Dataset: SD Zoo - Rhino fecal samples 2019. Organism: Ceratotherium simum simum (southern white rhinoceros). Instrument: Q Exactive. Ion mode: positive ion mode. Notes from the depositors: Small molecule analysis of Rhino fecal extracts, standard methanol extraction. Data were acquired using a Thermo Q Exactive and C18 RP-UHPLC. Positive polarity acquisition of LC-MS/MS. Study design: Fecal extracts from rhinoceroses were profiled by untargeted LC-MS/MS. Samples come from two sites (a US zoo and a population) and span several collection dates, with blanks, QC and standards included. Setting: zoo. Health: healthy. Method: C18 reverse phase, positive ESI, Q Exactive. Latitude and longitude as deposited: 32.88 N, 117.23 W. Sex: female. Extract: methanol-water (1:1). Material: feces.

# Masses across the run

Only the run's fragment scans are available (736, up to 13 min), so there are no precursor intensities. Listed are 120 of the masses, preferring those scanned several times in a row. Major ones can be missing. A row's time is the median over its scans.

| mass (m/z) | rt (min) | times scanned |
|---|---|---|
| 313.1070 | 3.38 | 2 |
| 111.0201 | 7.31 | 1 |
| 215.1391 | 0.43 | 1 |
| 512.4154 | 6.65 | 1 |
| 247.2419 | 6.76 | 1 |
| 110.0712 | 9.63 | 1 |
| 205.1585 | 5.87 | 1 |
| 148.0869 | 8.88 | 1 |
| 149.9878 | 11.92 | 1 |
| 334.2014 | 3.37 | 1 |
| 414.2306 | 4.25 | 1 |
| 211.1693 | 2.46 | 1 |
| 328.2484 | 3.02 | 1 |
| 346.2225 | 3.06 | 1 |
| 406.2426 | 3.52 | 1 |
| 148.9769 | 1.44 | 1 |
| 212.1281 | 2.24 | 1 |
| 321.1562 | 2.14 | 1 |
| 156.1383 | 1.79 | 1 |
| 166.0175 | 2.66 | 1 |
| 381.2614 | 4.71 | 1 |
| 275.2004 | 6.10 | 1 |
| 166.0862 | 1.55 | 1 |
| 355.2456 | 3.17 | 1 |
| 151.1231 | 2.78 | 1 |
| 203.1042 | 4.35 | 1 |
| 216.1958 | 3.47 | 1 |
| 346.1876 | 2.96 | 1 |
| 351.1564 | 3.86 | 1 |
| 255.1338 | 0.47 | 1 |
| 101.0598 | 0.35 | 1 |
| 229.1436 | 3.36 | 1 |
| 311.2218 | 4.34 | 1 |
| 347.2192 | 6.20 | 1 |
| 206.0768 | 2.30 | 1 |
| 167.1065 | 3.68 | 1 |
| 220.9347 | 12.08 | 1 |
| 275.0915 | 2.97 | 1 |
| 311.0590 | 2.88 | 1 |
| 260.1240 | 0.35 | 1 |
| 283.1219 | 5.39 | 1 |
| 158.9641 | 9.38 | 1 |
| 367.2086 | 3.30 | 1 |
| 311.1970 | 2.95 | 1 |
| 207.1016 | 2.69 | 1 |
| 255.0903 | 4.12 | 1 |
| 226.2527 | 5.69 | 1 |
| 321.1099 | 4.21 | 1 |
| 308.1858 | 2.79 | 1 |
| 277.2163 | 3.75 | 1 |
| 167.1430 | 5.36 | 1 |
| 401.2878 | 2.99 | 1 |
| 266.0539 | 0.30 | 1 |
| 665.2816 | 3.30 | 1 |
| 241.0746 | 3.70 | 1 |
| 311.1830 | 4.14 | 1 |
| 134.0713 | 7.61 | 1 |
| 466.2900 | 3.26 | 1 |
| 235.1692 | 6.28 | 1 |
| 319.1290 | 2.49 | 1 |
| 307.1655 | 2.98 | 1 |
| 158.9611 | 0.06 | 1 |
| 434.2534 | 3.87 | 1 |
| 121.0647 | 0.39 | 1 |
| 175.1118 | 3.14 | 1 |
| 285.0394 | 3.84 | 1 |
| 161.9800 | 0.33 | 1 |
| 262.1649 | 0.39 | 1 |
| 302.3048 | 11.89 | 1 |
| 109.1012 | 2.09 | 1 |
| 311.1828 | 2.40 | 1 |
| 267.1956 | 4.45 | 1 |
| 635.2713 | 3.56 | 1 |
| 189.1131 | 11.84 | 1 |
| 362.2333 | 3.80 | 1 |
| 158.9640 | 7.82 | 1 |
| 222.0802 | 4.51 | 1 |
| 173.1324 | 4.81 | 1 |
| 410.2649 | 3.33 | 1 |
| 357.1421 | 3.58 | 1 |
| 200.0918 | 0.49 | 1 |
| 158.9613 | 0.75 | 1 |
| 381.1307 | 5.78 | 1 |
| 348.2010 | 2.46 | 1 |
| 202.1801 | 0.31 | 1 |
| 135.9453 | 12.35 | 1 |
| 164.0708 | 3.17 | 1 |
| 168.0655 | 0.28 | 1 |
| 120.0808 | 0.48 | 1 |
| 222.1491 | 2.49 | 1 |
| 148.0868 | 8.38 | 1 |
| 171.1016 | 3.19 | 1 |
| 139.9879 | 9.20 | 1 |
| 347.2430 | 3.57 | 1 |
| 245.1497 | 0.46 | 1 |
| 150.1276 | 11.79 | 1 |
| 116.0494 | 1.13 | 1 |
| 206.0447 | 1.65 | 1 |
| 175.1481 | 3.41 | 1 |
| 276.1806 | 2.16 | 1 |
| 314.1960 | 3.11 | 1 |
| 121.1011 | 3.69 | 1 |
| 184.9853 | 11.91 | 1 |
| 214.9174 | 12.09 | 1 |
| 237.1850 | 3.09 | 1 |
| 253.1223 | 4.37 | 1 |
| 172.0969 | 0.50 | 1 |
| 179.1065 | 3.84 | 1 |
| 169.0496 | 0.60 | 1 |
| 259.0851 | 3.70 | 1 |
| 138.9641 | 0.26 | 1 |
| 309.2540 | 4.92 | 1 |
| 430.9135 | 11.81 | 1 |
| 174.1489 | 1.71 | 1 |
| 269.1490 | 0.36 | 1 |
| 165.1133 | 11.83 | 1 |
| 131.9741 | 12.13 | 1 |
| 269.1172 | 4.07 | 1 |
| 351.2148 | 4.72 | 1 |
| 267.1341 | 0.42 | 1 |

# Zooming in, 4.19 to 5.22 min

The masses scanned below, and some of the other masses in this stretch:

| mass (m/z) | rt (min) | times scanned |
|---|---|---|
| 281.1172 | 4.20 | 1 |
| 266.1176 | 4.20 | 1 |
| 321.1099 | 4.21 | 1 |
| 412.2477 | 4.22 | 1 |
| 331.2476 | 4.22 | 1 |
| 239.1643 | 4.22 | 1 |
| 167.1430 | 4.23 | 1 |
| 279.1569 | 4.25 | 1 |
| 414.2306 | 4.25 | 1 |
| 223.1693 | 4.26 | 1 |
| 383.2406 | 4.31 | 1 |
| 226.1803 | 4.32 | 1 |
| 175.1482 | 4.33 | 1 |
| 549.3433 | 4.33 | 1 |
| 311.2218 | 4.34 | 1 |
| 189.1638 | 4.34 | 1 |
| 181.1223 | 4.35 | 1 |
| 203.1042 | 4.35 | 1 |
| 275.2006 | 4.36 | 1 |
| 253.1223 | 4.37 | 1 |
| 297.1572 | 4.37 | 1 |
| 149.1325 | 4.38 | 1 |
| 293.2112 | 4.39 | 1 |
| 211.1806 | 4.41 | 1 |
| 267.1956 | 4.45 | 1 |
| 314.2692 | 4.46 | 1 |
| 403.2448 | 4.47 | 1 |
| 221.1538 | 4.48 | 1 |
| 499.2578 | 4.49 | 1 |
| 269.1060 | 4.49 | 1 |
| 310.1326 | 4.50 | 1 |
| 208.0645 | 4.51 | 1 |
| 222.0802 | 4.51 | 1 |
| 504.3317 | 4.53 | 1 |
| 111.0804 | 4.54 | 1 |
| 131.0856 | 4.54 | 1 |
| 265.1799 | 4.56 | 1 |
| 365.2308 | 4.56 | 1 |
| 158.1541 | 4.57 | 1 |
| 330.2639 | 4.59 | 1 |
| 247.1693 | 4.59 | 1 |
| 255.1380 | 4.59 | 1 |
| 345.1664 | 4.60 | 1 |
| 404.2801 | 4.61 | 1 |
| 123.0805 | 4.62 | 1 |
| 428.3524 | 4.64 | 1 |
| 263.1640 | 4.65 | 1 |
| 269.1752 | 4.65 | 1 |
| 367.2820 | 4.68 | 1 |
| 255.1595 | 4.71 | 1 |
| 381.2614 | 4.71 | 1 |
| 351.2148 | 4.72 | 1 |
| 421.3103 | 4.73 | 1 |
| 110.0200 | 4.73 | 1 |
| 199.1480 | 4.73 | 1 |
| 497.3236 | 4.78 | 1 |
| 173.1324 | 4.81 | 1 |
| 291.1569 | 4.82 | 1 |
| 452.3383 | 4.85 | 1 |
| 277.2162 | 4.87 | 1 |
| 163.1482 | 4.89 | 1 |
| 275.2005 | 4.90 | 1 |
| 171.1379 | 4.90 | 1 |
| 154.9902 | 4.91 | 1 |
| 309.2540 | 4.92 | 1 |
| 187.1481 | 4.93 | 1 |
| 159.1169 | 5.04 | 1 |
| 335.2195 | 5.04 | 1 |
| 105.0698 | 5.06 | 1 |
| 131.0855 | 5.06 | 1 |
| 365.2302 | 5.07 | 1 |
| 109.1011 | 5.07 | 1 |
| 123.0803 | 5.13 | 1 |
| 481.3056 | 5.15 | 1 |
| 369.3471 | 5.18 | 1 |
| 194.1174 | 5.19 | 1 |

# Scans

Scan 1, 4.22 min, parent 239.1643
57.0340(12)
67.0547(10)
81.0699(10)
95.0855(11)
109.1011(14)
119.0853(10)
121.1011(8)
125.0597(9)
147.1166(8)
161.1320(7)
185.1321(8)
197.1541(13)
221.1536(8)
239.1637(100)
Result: The ion is C14H23O3+. Estimated probability 1.00.
Fragment ions:
239.1637 precursor
221.1536 C14H21O2+ loss of H2O
197.1541 C12H21O2+ loss of C2H2O
185.1321 C14H17+ loss of 3 H2O
161.1320 C12H17+ loss of C2H6O3
147.1166 C11H15+ loss of C3H8O3
125.0597 C7H9O2+
121.1011 C9H13+
119.0853 C9H11+
109.1011 C8H13+
95.0855 C7H11+
81.0699 C6H9+
67.0547 C5H7+
57.0340 C3H5O+

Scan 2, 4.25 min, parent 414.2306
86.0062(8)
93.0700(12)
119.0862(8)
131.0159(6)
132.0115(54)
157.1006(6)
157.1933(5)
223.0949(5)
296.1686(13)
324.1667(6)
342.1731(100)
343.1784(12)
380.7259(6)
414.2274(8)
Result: The ion is C21H36NO5S+. Estimated probability 0.93.
Fragment ions:
414.2274 precursor
342.1731 C17H28NO4S+ loss of C4H8O
296.1686 C16H26NO2S+
157.1006 C12H13+
132.0115 C4H6NO2S+
131.0159 C5H7O2S+
119.0862 C9H11+
93.0700 C7H9+
86.0062 C3H4NS+

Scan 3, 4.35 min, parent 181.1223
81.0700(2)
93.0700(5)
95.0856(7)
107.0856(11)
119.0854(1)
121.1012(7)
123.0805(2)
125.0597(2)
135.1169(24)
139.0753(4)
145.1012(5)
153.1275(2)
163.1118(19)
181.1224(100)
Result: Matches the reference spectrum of Dihydroactinidiolide. Formula C11H16O2, ion [M+H]+, structure CC1(C)CCCC2(C)OC(=O)C=C12. Belongs to Benzofurans.
Fragment ions:
181.1224 precursor
163.1118 C11H15O+ loss of H2O
153.1275 C10H17O+ loss of CO
145.1012 C11H13+ loss of 2 H2O
139.0753 C8H11O2+ loss of C3H6
135.1169 C10H15+ loss of CH2O2
125.0597 C7H9O2+ loss of C4H8
123.0805 C8H11O+ loss of C3H6O
121.1012 C9H13+ loss of C2H4O2
119.0854 C9H11+ loss of C2H6O2
107.0856 C8H11+ loss of C3H6O2
95.0856 C7H11+ loss of C4H6O2
93.0700 C7H9+ loss of C4H8O2
81.0700 C6H9+

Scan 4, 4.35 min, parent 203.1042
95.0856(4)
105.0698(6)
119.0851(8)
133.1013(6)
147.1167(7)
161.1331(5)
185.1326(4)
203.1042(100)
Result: Elutes with scan 3, and together they fit one molecule, C11H16O2, as [M+H]+ there and [M+Na]+ here. The ion is then C11H16NaO2+.
Fragment ions:
203.1042 precursor
133.1013 C10H13+ loss of CH3NaO2
119.0851 C9H11+ loss of C2H5NaO2
105.0698 C8H9+ loss of C3H7NaO2
95.0856 C7H11+

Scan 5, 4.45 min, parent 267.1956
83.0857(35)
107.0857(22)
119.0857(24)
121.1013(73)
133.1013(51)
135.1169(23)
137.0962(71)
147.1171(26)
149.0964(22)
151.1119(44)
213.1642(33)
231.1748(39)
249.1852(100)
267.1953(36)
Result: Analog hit: FA 18:2;O3 | [M+H-2H2O]+ | delta -26.0157 | -C2H2. That gives C16H27O3+. The link is tentative.
Fragment ions:
267.1953 precursor
249.1852 C16H25O2+ loss of H2O
231.1748 C16H23O+ loss of 2 H2O
213.1642 C16H21+ loss of 3 H2O
151.1119 C10H15O+
149.0964 C10H13O+
147.1171 C11H15+
137.0962 C9H13O+
135.1169 C10H15+
133.1013 C10H13+
121.1013 C9H13+
119.0857 C9H11+
107.0857 C8H11+
83.0857 C6H11+

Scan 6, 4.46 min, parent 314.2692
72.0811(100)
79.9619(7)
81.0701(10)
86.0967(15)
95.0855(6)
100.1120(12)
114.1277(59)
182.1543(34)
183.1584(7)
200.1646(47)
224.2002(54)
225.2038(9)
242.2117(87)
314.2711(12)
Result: The ion is C18H36NO3+. Estimated probability 0.99.
Fragment ions:
314.2711 precursor
242.2117 C14H28NO2+ loss of C4H8O
224.2002 C14H26NO+ loss of C4H10O2
200.1646 C11H22NO2+
182.1543 C11H20NO+
114.1277 C7H16N+
100.1120 C6H14N+
95.0855 C7H11+
86.0967 C5H12N+
81.0701 C6H9+
72.0811 C4H10N+

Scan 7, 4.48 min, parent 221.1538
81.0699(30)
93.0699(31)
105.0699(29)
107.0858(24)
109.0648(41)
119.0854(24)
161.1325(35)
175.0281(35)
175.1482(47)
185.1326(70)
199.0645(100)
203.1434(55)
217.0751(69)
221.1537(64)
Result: Ion formula probably C14H21O2+. Estimated probability 0.74.
Fragment ions:
221.1537 precursor
203.1434 C14H19O+ loss of H2O
185.1326 C14H17+ loss of 2 H2O
175.1482 C13H19+ loss of CH2O2
161.1325 C12H17+ loss of C2H4O2
119.0854 C9H11+
109.0648 C7H9O+
107.0858 C8H11+
105.0699 C8H9+
93.0699 C7H9+
81.0699 C6H9+

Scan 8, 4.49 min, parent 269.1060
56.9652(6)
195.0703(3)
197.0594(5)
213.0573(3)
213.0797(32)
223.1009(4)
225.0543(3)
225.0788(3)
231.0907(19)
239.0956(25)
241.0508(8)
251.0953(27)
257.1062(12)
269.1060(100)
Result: Likely metal adduct ion. Estimated probability 0.94.

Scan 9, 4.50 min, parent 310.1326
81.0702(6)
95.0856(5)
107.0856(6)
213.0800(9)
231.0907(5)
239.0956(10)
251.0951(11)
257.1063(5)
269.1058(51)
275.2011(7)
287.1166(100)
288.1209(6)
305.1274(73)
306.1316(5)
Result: By mass alone: 107.0856 C8H11+, 81.0702 C6H9+.

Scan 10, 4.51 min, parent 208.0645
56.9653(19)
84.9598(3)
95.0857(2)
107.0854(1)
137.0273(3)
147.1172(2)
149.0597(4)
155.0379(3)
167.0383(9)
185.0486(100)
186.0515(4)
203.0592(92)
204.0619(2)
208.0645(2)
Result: Reads as calcium adduct ion (CaC9H14NO2+). Estimated probability 0.76.

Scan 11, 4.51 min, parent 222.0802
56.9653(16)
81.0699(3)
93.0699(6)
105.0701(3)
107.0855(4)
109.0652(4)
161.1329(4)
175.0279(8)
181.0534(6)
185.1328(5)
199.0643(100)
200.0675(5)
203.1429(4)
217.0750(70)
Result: Reads as calcium adduct ion (CaC10H16NO2+). Estimated probability 0.53.

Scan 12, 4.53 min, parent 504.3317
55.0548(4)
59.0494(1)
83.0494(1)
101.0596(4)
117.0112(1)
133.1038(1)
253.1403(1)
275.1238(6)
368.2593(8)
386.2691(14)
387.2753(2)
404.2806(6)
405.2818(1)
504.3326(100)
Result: Likely formula C29H45NO6 ([M+H]+, ion C29H46NO6+). Estimated probability 0.76.
Fragment ions:
504.3326 precursor
404.2806 C24H38NO4+
386.2691 C24H36NO3+
368.2593 C24H34NO2+
101.0596 C5H9O2+
83.0494 C5H7O+
59.0494 C3H7O+
55.0548 C4H7+

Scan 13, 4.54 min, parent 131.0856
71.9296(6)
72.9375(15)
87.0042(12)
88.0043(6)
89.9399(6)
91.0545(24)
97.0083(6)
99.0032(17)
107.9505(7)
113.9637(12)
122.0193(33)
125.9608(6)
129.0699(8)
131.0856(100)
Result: By mass alone: 129.0699 C10H9+, 91.0545 C7H7+.

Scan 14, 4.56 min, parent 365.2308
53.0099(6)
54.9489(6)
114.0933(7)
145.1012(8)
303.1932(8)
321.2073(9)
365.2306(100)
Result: Ion formula probably C19H34NaO5+. This scan alone may not settle the call.

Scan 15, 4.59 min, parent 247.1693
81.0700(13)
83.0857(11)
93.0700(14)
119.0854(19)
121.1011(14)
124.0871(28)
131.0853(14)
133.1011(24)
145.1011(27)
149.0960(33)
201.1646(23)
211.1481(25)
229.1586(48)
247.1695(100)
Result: The ion is C16H23O2+. Estimated probability 1.00.
Fragment ions:
247.1695 precursor
229.1586 C16H21O+ loss of H2O
211.1481 C16H19+ loss of 2 H2O
201.1646 C15H21+ loss of CH2O2
149.0960 C10H13O+ loss of C6H10O
145.1011 C11H13+
133.1011 C10H13+
131.0853 C10H11+
121.1011 C9H13+
119.0854 C9H11+
93.0700 C7H9+
83.0857 C6H11+
81.0700 C6H9+

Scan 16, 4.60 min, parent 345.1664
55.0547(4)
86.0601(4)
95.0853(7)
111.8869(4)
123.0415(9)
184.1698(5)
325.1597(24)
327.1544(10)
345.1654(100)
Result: Ion formula probably C18H26NaO5+. This scan alone may not settle the call.

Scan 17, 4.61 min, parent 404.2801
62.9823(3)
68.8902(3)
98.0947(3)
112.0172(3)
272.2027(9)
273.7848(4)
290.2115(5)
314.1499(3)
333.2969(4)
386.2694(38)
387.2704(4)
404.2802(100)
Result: The ion is C24H38NO4+. This scan alone may not settle the call. Estimated probability 0.92.
Fragment ions:
404.2802 precursor
386.2694 C24H36NO3+ loss of H2O
290.2115 C18H28NO2+

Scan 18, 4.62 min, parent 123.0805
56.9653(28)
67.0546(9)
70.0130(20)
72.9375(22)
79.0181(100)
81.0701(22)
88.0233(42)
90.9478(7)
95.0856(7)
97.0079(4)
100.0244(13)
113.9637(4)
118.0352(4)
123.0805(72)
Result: Likely formula C8H10O ([M+H]+, ion C8H11O+).

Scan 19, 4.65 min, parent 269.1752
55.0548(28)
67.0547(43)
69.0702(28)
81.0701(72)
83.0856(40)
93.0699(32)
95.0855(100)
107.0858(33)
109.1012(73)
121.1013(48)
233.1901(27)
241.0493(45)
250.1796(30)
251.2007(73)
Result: By mass alone: 121.1013 C9H13+, 109.1012 C8H13+, 107.0858 C8H11+, 95.0855 C7H11+, 93.0699 C7H9+, 83.0856 C6H11+, 81.0701 C6H9+, 69.0702 C5H9+, 67.0547 C5H7+.

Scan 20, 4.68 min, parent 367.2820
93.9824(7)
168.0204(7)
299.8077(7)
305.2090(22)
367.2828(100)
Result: Ion formula probably C20H40NaO4+. Estimated probability 0.83.

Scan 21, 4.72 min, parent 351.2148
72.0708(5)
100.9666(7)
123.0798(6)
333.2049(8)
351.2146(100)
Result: Ion formula probably C18H32NaO5+. This scan alone may not settle the call.

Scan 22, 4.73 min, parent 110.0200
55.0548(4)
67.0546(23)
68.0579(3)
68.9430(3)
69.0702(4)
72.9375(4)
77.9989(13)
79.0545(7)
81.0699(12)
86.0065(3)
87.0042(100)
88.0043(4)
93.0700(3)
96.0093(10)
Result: Unknown.

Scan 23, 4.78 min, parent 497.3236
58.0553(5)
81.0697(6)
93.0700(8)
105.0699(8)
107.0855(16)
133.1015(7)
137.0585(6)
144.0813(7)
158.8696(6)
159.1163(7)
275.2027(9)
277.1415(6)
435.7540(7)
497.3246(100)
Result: Ion formula probably C29H46NaO5+. Estimated probability 0.69.
Fragment ions:
497.3246 precursor
277.1415 C14H22NaO4+
159.1163 C12H15+
133.1015 C10H13+
107.0855 C8H11+
105.0699 C8H9+
93.0700 C7H9+
81.0697 C6H9+

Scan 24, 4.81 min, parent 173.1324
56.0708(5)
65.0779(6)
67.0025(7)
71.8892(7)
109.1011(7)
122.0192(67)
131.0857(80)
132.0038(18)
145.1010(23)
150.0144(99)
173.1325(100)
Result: The ion is C13H17+.

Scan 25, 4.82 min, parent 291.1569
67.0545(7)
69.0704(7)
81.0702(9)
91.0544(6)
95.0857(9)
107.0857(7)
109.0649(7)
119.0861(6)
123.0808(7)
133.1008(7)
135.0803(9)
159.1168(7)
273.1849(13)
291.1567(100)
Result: Ion formula probably C15H24NaO4+. This ion alone may not settle the call. Estimated probability 0.86.
Fragment ions:
291.1567 precursor
159.1168 C12H15+
135.0803 C9H11O+
133.1008 C10H13+
123.0808 C8H11O+
119.0861 C9H11+
109.0649 C7H9O+
107.0857 C8H11+
95.0857 C7H11+
91.0544 C7H7+
81.0702 C6H9+
69.0704 C5H9+
67.0545 C5H7+

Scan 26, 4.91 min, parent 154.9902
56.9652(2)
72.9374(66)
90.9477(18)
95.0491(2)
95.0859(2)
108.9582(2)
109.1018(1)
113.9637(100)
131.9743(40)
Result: Likely inorganic or metal-containing ion. Estimated probability 0.80.

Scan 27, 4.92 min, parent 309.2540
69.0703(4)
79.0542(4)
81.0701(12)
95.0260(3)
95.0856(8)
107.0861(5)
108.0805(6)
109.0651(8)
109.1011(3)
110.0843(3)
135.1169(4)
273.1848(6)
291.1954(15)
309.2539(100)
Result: By mass alone: 135.1169 C10H15+, 109.1011 C8H13+, 109.0651 C7H9O+, 108.0805 C7H10N+, 95.0856 C7H11+, 81.0701 C6H9+, 79.0542 C6H7+, 69.0703 C5H9+.

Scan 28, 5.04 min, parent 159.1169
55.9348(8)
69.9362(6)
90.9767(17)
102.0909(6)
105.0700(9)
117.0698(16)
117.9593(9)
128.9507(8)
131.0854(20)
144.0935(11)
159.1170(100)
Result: Ion formula probably C12H15+. Estimated probability 0.59.
Fragment ions:
159.1170 precursor
144.0935 C11H12+•
131.0854 C10H11+ loss of C2H4
117.0698 C9H9+ loss of C3H6
105.0700 C8H9+ loss of C4H6

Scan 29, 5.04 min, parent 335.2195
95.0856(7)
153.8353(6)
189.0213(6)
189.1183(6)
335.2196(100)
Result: Ion formula probably C18H32NaO4+. This scan alone may not settle the call.

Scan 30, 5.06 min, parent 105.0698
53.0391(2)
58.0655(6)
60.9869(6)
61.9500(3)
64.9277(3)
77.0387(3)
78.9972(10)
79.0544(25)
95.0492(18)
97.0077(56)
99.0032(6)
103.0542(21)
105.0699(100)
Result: The ion is C8H9+.

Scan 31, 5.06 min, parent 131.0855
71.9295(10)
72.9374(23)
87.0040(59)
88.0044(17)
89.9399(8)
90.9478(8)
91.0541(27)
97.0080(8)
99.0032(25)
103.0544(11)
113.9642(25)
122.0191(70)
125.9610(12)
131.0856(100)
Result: Ion formula probably C10H11+. Some main peaks are unassigned, so the spectrum may be mixed.

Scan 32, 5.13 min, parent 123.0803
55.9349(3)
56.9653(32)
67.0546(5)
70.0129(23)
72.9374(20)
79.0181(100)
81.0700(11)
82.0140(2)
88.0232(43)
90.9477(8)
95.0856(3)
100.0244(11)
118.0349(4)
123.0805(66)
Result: Likely formula C8H10O ([M+H]+, ion C8H11O+).

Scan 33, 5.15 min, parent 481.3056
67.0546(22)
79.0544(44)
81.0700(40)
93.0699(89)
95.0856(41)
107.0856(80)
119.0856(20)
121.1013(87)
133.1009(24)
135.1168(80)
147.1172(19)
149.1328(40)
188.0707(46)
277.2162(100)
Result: Ion formula probably C29H41N2O4+. Estimated probability 0.76.
Fragment ions:
277.2162 C18H29O2+
188.0707 C11H10NO2+
149.1328 C11H17+
147.1172 C11H15+
135.1168 C10H15+
133.1009 C10H13+
121.1013 C9H13+
119.0856 C9H11+
107.0856 C8H11+
95.0856 C7H11+
93.0699 C7H9+
81.0700 C6H9+
79.0544 C6H7+
67.0546 C5H7+

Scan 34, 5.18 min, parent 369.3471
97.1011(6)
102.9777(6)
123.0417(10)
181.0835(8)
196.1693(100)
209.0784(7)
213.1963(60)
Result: Ion formula probably C22H45N2O2+. Estimated probability 0.51.
Fragment ions:
213.1963 C12H25N2O+
196.1693 C12H22NO+
97.1011 C7H13+

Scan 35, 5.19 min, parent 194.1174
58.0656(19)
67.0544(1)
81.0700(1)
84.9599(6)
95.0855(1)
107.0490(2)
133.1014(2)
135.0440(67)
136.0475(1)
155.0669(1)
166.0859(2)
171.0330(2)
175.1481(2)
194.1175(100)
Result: [M]+ of C11H16NO2; best candidate, uncertain: (4-carboxyphenyl)methyl-trimethylazanium, C[N+](C)(C)Cc1ccc(C(=O)O)cc1. Estimated probability 0.56.
Fragment ions:
194.1175 precursor
135.0440 C8H7O2+ loss of C3H9N
58.0656 C3H8N+
Possible structures for C11H16NO2 [M]+ (probability):
56% (4-carboxyphenyl)methyl-trimethylazanium, C[N+](C)(C)Cc1ccc(C(=O)O)cc1
6% (3-carboxyphenyl)methyl-trimethylazanium, C[N+](C)(C)Cc1cccc(C(=O)O)c1
38% something else

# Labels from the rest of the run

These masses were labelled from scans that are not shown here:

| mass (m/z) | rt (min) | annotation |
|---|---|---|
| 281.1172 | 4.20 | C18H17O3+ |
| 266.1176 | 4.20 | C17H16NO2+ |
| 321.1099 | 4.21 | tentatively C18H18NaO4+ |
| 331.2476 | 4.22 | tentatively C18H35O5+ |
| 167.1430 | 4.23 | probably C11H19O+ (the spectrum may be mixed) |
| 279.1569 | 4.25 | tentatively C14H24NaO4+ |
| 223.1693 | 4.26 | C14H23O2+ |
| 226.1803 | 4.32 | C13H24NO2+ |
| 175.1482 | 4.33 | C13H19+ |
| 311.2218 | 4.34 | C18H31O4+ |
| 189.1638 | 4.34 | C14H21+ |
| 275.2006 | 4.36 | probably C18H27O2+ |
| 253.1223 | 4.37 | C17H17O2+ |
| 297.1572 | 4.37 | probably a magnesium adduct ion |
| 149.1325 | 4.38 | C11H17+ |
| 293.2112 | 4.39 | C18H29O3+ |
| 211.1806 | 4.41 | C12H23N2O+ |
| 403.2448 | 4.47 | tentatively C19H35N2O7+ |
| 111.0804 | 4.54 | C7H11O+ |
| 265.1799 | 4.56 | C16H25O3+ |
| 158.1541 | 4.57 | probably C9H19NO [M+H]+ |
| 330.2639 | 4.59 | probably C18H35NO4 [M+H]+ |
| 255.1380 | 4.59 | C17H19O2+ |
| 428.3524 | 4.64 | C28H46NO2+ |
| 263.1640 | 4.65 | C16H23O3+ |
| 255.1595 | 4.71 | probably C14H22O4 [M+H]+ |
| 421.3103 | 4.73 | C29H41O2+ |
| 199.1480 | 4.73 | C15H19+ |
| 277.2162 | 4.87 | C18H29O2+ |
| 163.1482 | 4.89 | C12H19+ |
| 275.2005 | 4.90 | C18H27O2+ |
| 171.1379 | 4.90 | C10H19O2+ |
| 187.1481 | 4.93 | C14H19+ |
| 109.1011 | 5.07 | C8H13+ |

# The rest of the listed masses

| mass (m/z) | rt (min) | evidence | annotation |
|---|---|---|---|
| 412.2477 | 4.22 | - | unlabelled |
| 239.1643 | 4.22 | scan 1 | C14H23O3+ |
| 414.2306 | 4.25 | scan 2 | C21H36NO5S+ |
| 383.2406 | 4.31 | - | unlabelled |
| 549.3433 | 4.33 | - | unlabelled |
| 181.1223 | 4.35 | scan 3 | putatively Dihydroactinidiolide, C11H16O2 [M+H]+ |
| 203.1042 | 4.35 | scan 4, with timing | probably [M+Na]+ of the molecule that gives 181.1223 (putatively Dihydroactinidiolide) |
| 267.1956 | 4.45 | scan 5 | C16H27O3+ |
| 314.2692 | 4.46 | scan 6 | C18H36NO3+ |
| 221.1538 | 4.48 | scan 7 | tentatively C14H21O2+ |
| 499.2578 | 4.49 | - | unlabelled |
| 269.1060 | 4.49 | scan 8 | probably a metal adduct ion |
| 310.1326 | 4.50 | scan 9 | unlabelled |
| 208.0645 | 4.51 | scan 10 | probably a calcium adduct ion |
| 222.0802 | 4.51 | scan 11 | probably a calcium adduct ion |
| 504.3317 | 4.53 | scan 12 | probably C29H45NO6 [M+H]+ |
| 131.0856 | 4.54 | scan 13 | unlabelled |
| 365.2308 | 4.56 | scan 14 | tentatively C19H34NaO5+ |
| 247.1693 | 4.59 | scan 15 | C16H23O2+ |
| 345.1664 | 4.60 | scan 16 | tentatively C18H26NaO5+ |
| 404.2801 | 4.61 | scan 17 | probably C24H38NO4+ |
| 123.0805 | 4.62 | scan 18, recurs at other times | probably C8H10O [M+H]+ (perhaps background, or a peak's tail) |
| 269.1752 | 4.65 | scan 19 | unlabelled |
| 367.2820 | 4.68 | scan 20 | tentatively C20H40NaO4+ |
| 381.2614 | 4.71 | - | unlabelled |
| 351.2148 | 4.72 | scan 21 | tentatively C18H32NaO5+ |
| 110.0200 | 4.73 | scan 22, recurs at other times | unlabelled (perhaps background, or a peak's tail) |
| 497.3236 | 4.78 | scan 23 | tentatively C29H46NaO5+ |
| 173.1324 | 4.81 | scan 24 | probably C13H17+ |
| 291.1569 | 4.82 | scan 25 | tentatively C15H24NaO4+ |
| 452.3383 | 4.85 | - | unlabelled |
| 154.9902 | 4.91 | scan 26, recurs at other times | probably an inorganic or metal-containing ion (perhaps background, or a peak's tail) |
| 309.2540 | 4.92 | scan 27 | unlabelled |
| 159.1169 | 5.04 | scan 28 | tentatively C12H15+ |
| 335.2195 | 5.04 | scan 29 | tentatively C18H32NaO4+ |
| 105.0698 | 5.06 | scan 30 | probably C8H9+ |
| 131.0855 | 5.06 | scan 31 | tentatively C10H11+ (the spectrum may be mixed) |
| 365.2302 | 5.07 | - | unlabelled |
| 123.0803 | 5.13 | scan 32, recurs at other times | probably C8H10O [M+H]+ (perhaps background, or a peak's tail) |
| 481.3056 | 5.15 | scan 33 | tentatively C29H41N2O4+ |
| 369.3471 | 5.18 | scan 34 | tentatively C22H45N2O2+ |
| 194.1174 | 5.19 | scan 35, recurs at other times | tentatively (4-carboxyphenyl)methyl-trimethylazanium, C11H16NO2 [M]+, usually a lab contaminant (perhaps background, or a peak's tail) |

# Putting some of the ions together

- At 4.35 min, 2 masses probably come from one molecule, putatively Dihydroactinidiolide (C11H16O2): 181.1223 [M+H]+ and 203.1042 [M+Na]+.